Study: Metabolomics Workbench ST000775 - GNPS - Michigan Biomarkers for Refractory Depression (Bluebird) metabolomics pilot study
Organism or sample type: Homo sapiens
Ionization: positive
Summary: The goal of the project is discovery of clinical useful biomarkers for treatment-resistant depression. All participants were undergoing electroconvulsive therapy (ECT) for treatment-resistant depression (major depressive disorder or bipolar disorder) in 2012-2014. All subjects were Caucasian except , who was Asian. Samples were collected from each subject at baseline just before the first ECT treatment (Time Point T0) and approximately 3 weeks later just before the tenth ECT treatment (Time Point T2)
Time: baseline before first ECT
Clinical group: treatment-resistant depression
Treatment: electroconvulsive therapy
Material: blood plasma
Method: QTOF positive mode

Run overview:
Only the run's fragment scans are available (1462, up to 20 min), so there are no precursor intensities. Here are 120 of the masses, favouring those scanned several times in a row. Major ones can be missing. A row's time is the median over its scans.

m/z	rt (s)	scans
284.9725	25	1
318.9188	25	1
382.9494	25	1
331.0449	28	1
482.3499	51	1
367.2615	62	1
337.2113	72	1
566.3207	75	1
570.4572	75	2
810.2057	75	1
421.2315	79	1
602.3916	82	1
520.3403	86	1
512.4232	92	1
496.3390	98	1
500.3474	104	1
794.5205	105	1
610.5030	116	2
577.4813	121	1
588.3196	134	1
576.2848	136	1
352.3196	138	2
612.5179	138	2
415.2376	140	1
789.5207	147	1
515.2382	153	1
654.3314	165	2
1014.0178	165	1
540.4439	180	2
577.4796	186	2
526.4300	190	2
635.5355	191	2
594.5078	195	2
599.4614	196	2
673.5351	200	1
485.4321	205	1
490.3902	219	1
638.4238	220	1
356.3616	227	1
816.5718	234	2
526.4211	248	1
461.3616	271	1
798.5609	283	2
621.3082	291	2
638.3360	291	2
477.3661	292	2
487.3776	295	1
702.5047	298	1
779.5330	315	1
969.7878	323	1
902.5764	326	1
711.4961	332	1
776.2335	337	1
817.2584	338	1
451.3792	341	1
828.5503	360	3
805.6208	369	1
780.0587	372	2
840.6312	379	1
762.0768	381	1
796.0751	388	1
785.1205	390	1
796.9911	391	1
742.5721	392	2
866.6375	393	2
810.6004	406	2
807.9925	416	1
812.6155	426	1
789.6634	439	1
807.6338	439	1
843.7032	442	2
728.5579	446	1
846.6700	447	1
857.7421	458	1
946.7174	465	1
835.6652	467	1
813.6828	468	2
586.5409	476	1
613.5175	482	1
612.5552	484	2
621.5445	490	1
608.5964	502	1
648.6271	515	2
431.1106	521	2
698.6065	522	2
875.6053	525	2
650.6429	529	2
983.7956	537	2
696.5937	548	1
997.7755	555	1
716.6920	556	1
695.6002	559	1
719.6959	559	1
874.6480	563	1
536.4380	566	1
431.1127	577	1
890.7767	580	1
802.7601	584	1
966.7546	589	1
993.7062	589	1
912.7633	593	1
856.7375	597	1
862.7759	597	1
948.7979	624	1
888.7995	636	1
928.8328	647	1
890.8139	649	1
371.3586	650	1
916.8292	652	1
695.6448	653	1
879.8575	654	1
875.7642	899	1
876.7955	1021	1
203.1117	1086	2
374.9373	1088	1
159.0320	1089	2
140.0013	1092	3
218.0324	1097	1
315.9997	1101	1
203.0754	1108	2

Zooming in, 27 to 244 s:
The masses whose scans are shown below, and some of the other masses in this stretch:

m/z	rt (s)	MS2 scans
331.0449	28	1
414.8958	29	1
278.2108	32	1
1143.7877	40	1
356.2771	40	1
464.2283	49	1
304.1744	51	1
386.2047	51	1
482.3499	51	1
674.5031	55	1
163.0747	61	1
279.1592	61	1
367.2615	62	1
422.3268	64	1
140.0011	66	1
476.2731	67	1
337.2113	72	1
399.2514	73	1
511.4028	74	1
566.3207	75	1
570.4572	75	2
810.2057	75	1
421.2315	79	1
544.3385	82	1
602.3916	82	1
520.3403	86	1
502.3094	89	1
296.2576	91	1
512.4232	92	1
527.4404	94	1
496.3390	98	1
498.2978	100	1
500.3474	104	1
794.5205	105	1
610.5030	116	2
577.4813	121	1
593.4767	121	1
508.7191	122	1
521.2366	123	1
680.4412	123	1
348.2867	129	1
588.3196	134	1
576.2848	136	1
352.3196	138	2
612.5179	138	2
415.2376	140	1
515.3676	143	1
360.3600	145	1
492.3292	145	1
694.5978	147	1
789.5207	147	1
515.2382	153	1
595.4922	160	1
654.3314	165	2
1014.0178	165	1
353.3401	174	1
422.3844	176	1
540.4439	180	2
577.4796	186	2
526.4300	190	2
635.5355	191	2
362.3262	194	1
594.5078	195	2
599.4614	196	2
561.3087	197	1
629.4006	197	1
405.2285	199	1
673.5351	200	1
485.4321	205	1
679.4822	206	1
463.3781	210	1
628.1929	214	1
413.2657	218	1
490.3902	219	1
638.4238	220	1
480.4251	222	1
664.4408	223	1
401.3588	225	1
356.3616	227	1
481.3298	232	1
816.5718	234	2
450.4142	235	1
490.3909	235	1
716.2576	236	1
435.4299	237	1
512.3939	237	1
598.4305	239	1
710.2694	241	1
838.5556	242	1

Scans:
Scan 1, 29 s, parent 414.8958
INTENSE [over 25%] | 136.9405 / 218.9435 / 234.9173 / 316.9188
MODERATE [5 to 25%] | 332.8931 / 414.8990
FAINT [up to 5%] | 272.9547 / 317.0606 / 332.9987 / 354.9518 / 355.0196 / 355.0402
Reads as inorganic or metal-containing ion.

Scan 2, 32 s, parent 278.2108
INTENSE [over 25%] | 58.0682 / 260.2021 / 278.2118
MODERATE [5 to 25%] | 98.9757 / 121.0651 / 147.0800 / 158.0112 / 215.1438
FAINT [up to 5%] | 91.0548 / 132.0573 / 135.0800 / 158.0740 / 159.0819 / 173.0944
Neutral losses: H2O to 260.2021. Tentatively Venlafaxine, COc1ccc(C(CN(C)C)C2(O)CCCCC2)cc1 (C17H27NO2, [M+H]+). Class: Phenol ethers.
Possible structures for C17H27NO2 [M+H]+ (probability): Venlafaxine, COc1ccc(C(CN(C)C)C2(O)CCCCC2)cc1, p=0.63; COc1cccc(C2(O)CCC(C)CC2CN(C)C)c1, p=0.09; other, p=0.28

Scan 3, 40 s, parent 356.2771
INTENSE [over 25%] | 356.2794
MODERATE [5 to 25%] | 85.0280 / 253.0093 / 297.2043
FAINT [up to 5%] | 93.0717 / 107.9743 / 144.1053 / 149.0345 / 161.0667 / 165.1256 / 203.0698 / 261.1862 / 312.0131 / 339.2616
Neutral losses: C3H9N to 297.2043. Low-mass fragments fit 85.0280 C4H5O2+. Formula: undetermined. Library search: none.

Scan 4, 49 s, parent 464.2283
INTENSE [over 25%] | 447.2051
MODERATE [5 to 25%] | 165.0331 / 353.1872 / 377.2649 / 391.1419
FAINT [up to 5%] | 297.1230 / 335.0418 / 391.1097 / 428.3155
Neutral losses: NH3 to 447.2051. Tentative formulas, best first: C21H38NO8S+ 0.11; C24H35ClN3O4+ 0.11. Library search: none.

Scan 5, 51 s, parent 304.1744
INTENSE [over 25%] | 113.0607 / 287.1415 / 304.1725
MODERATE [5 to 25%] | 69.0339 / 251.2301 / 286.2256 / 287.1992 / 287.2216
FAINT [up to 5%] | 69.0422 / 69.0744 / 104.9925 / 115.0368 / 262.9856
Ion formula probably C14H26NO6+. The call may need more than this one scan.
Possible structures for C14H22O6 [M+NH4]+ (probability): C=C(C)C(=O)OCCOCCOCCOC(=O)C(=C)C, p=0.33; other, p=0.67

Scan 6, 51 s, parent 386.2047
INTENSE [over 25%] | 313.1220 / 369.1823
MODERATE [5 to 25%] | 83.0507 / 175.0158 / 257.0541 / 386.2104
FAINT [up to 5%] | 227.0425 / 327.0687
Ion formula probably C19H33NO5P+.

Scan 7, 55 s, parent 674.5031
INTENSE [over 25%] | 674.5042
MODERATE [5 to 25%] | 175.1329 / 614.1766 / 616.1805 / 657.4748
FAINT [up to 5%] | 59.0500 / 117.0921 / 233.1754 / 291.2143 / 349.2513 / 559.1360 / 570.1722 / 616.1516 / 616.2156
Tentatively PPG (11), CC(O)COC(C)COC(C)COC(C)COC(C)COC(C)COC(C)COC(C)COC(C)COC(C)COC(C)CO (C33H68O12, [M+NH4]+).
Possible structures for C33H68O12 [M+NH4]+ (probability): PPG (11), CC(O)COC(C)COC(C)COC(C)COC(C)COC(C)COC(C)COC(C)COC(C)COC(C)COC(C)CO, p=0.59; other, p=0.41

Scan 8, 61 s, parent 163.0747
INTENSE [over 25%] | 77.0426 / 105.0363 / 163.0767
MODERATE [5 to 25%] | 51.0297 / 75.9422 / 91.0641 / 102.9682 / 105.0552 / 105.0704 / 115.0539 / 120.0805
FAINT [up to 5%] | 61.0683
Ion formula probably C10H11O2+. May be an in-source fragment. Much of the strong signal is not assigned to this ion.

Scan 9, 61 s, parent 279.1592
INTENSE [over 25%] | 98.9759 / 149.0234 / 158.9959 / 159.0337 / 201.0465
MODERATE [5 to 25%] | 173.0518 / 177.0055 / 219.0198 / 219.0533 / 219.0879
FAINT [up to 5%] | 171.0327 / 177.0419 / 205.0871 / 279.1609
Reads as calcium adduct ion (CaC10H27N2O4+).

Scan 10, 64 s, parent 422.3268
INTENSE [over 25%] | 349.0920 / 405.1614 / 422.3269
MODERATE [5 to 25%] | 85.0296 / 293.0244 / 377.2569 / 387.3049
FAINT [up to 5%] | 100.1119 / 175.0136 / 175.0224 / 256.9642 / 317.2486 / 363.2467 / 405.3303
Low-mass fragments fit 100.1119 C6H14N+, 85.0296 C4H5O2+. Formula: undetermined. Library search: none.

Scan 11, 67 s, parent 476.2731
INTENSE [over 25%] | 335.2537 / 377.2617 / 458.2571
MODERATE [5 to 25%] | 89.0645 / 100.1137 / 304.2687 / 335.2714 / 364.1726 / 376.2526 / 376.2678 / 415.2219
Neutral losses: C2H8NO4P to 335.2537. Ion formula probably C23H43NO7P+. This scan alone may not settle the call.

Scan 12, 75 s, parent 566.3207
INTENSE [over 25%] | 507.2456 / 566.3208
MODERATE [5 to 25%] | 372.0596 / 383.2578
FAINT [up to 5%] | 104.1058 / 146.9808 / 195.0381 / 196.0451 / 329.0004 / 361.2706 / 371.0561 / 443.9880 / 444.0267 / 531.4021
Likely formula C28H50NO7P ([M+Na]+, ion C28H50NNaO7P+). Class: Glycerophospholipids.

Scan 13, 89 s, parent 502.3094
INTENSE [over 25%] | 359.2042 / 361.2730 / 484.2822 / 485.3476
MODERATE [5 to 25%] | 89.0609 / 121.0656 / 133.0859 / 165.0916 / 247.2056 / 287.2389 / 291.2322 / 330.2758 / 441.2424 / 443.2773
Low-mass fragments fit 121.0656 C8H9O+, 89.0609 C4H9O2+. Formula: undetermined. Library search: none.

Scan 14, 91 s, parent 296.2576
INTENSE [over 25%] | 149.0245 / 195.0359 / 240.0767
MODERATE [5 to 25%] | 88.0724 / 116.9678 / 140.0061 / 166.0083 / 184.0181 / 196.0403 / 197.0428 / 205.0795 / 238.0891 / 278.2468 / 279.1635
Neutral losses: H2O to 278.2468. Formula: undetermined. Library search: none.

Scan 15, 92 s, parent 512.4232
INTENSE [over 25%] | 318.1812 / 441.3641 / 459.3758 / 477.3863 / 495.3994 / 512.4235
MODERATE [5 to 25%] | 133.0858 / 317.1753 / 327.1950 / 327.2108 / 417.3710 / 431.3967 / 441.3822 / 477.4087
Neutral losses: NH3 to 495.3994, H2O + NH3 to 477.3863. Tentative formulas, best first: C29H58N3O2S+ 0.33. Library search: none.

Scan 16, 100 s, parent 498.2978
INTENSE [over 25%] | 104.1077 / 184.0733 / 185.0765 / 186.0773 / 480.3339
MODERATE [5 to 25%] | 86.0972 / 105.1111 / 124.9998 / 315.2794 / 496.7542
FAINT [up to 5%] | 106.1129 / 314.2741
Tentatively the lipid LPC 18:4 (C26H46NO7P, [M+H-H2O]+).

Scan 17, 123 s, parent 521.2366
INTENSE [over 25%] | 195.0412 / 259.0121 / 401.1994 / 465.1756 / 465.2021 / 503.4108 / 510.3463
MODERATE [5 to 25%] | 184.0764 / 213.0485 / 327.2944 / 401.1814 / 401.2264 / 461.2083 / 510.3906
Neutral losses: C4H8 to 465.1756. Formula: undetermined. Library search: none.

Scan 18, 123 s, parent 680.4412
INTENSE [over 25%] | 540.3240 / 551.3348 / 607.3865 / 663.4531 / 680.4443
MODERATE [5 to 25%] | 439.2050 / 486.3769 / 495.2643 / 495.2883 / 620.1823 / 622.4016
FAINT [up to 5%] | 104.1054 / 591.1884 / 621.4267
Ion formula probably C30H66NO15+. The call may need more than this one scan.

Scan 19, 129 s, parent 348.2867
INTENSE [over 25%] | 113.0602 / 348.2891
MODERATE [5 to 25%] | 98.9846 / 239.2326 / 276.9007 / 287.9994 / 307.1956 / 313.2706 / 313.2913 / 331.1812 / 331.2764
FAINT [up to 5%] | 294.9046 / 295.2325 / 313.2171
Low-mass fragments fit 113.0602 C6H9O2+. Formula: undetermined. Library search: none.

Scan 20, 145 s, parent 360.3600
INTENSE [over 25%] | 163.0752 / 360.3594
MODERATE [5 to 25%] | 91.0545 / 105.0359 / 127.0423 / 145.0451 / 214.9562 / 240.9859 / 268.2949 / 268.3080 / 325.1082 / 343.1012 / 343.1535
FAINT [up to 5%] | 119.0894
Low-mass fragments fit 91.0545 C7H7+. Formula: undetermined. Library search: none.

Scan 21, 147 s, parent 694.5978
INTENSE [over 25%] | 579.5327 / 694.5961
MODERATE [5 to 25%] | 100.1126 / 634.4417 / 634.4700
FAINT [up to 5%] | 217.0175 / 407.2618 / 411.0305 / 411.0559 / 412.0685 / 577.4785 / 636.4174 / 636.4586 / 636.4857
Low-mass fragments fit 100.1126 C6H14N+. Tentative formulas, best first: C42H80NO6+ 0.22. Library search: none.

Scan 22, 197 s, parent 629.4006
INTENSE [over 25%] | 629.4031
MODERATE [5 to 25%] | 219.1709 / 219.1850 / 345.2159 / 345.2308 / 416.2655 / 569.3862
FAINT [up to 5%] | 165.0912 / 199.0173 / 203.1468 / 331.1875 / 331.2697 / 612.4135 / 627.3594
Ion formula C35H58NaO8+; adduct and structure open. This ion alone may not settle the call.

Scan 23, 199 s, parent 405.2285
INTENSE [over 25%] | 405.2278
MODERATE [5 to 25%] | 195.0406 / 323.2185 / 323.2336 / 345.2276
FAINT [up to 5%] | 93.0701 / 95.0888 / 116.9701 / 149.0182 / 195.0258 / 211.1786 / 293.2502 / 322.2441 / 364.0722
Low-mass fragments fit 93.0701 C7H9+. Formula: undetermined. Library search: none.

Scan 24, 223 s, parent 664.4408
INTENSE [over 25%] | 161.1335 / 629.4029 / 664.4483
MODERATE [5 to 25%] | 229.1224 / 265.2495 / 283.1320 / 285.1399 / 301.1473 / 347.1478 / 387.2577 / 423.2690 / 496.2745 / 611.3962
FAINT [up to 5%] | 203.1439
Neutral losses: H2O + NH3 to 629.4029. Low-mass fragments fit 161.1335 C12H17+. Formula: undetermined. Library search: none.

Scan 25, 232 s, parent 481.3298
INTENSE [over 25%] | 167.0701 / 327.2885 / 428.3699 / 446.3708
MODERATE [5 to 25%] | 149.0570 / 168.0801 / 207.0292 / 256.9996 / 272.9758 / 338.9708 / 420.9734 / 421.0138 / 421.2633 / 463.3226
Formula: undetermined. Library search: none.

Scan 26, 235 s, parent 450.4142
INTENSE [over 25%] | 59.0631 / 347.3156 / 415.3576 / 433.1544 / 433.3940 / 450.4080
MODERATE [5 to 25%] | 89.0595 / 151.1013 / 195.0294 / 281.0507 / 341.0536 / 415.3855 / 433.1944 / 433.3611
Ion formula probably C25H56NO5+. This scan alone may not settle the call.

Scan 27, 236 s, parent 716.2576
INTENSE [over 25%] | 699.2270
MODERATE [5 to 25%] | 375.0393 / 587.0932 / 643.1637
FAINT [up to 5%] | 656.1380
Tentative formulas, best first: C28H46NO20+ 0.29. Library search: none.

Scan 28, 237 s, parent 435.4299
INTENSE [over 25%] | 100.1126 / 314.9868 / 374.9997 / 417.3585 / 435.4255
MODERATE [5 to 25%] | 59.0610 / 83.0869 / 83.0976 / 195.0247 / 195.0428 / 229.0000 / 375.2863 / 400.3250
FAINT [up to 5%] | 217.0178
Ion formula probably C28H55N2O+. This scan alone may not settle the call.

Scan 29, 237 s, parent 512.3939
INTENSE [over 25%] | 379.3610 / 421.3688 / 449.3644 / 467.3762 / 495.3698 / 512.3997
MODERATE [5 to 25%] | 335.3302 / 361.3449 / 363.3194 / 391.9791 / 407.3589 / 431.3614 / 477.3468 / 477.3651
Neutral losses: NH3 to 495.3698, CH3NO to 467.3762. Formula: undetermined. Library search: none.

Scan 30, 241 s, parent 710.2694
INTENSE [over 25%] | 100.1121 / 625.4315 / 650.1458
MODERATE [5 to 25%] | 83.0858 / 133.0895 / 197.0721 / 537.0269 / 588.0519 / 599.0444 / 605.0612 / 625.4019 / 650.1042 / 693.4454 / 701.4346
Low-mass fragments fit 100.1121 C6H14N+, 83.0858 C6H11+. Formula: undetermined. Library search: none.

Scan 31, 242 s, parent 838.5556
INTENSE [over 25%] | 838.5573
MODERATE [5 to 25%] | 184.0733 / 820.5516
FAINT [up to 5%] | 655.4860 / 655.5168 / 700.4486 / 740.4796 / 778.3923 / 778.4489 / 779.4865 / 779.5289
Neutral losses: H2O to 820.5516, C3H9N to 779.4865. Likely formula C46H80NO10P ([M+H]+, ion C46H81NO10P+). Class: Glycerophospholipids.

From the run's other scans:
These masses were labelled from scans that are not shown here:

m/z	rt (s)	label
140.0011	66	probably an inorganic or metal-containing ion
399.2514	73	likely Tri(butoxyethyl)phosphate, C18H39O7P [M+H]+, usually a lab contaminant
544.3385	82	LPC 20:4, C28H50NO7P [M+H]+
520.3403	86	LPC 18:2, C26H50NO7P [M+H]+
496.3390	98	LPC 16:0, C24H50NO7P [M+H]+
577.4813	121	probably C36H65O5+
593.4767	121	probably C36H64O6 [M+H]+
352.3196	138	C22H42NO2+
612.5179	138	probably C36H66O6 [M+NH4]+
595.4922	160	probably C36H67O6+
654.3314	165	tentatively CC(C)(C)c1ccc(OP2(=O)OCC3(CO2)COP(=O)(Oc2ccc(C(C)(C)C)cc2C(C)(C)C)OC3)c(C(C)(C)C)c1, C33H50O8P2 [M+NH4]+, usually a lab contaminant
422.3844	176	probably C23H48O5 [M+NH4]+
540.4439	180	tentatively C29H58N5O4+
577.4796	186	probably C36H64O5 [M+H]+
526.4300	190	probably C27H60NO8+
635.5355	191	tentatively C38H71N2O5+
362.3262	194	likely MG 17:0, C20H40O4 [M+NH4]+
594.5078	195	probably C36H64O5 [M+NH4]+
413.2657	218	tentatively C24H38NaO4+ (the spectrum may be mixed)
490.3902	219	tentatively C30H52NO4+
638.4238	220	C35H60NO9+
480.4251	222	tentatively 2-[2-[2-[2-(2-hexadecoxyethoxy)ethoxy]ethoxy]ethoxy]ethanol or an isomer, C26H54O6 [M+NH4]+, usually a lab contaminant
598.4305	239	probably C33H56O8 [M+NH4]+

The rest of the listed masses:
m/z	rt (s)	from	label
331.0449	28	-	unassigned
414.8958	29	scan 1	probably an inorganic or metal-containing ion
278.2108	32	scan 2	tentatively Venlafaxine, C17H27NO2 [M+H]+
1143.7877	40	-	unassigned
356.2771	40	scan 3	unassigned
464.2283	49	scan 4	unassigned
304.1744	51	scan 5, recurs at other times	tentatively C14H26NO6+ (perhaps background, or a peak's tail)
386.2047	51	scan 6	tentatively C19H33NO5P+
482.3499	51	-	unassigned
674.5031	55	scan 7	tentatively PPG (11), C33H68O12 [M+NH4]+, usually a lab contaminant
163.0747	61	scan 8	tentatively C10H11O2+ (the spectrum may be mixed)
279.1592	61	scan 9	probably a calcium adduct ion
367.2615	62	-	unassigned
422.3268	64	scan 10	unassigned
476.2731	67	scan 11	tentatively C23H43NO7P+
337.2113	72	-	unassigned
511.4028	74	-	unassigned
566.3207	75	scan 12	probably C28H50NO7P [M+Na]+
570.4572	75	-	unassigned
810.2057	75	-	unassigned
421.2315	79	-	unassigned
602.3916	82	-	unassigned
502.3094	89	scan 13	unassigned
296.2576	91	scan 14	unassigned
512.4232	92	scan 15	unassigned
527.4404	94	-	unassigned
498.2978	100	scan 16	tentatively LPC 18:4, C26H46NO7P [M+H-H2O]+
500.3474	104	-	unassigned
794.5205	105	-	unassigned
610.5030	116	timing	probably [M+NH4]+ of the molecule that gives 593.4767 (C36H64O6)
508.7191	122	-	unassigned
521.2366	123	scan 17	unassigned
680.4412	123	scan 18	tentatively C30H66NO15+
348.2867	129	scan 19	unassigned
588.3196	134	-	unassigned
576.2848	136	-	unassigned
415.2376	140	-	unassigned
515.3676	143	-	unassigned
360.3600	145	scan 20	unassigned
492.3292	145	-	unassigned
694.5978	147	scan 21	unassigned
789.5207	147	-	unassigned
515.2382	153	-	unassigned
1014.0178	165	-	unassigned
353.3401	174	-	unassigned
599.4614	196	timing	probably [M+Na]+ of the molecule that gives 594.5078 (C36H64O5)
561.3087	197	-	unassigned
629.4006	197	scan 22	probably C35H58NaO8+
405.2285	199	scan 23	unassigned
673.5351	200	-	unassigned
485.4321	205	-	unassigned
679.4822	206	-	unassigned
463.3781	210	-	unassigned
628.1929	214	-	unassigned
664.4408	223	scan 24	unassigned
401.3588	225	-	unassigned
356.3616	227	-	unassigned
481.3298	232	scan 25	unassigned
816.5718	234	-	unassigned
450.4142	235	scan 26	tentatively C25H56NO5+
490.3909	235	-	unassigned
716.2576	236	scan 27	unassigned
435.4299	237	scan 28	tentatively C28H55N2O+
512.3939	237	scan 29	unassigned
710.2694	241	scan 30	unassigned
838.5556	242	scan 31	probably C46H80NO10P [M+H]+

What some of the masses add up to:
- At 121 s, 2 masses probably come from one molecule, C36H64O6: 593.4767 [M+H]+ and 610.5030 [M+NH4]+.
- At 195 s, 2 masses probably come from one molecule, C36H64O5: 594.5078 [M+NH4]+ and 599.4614 [M+Na]+.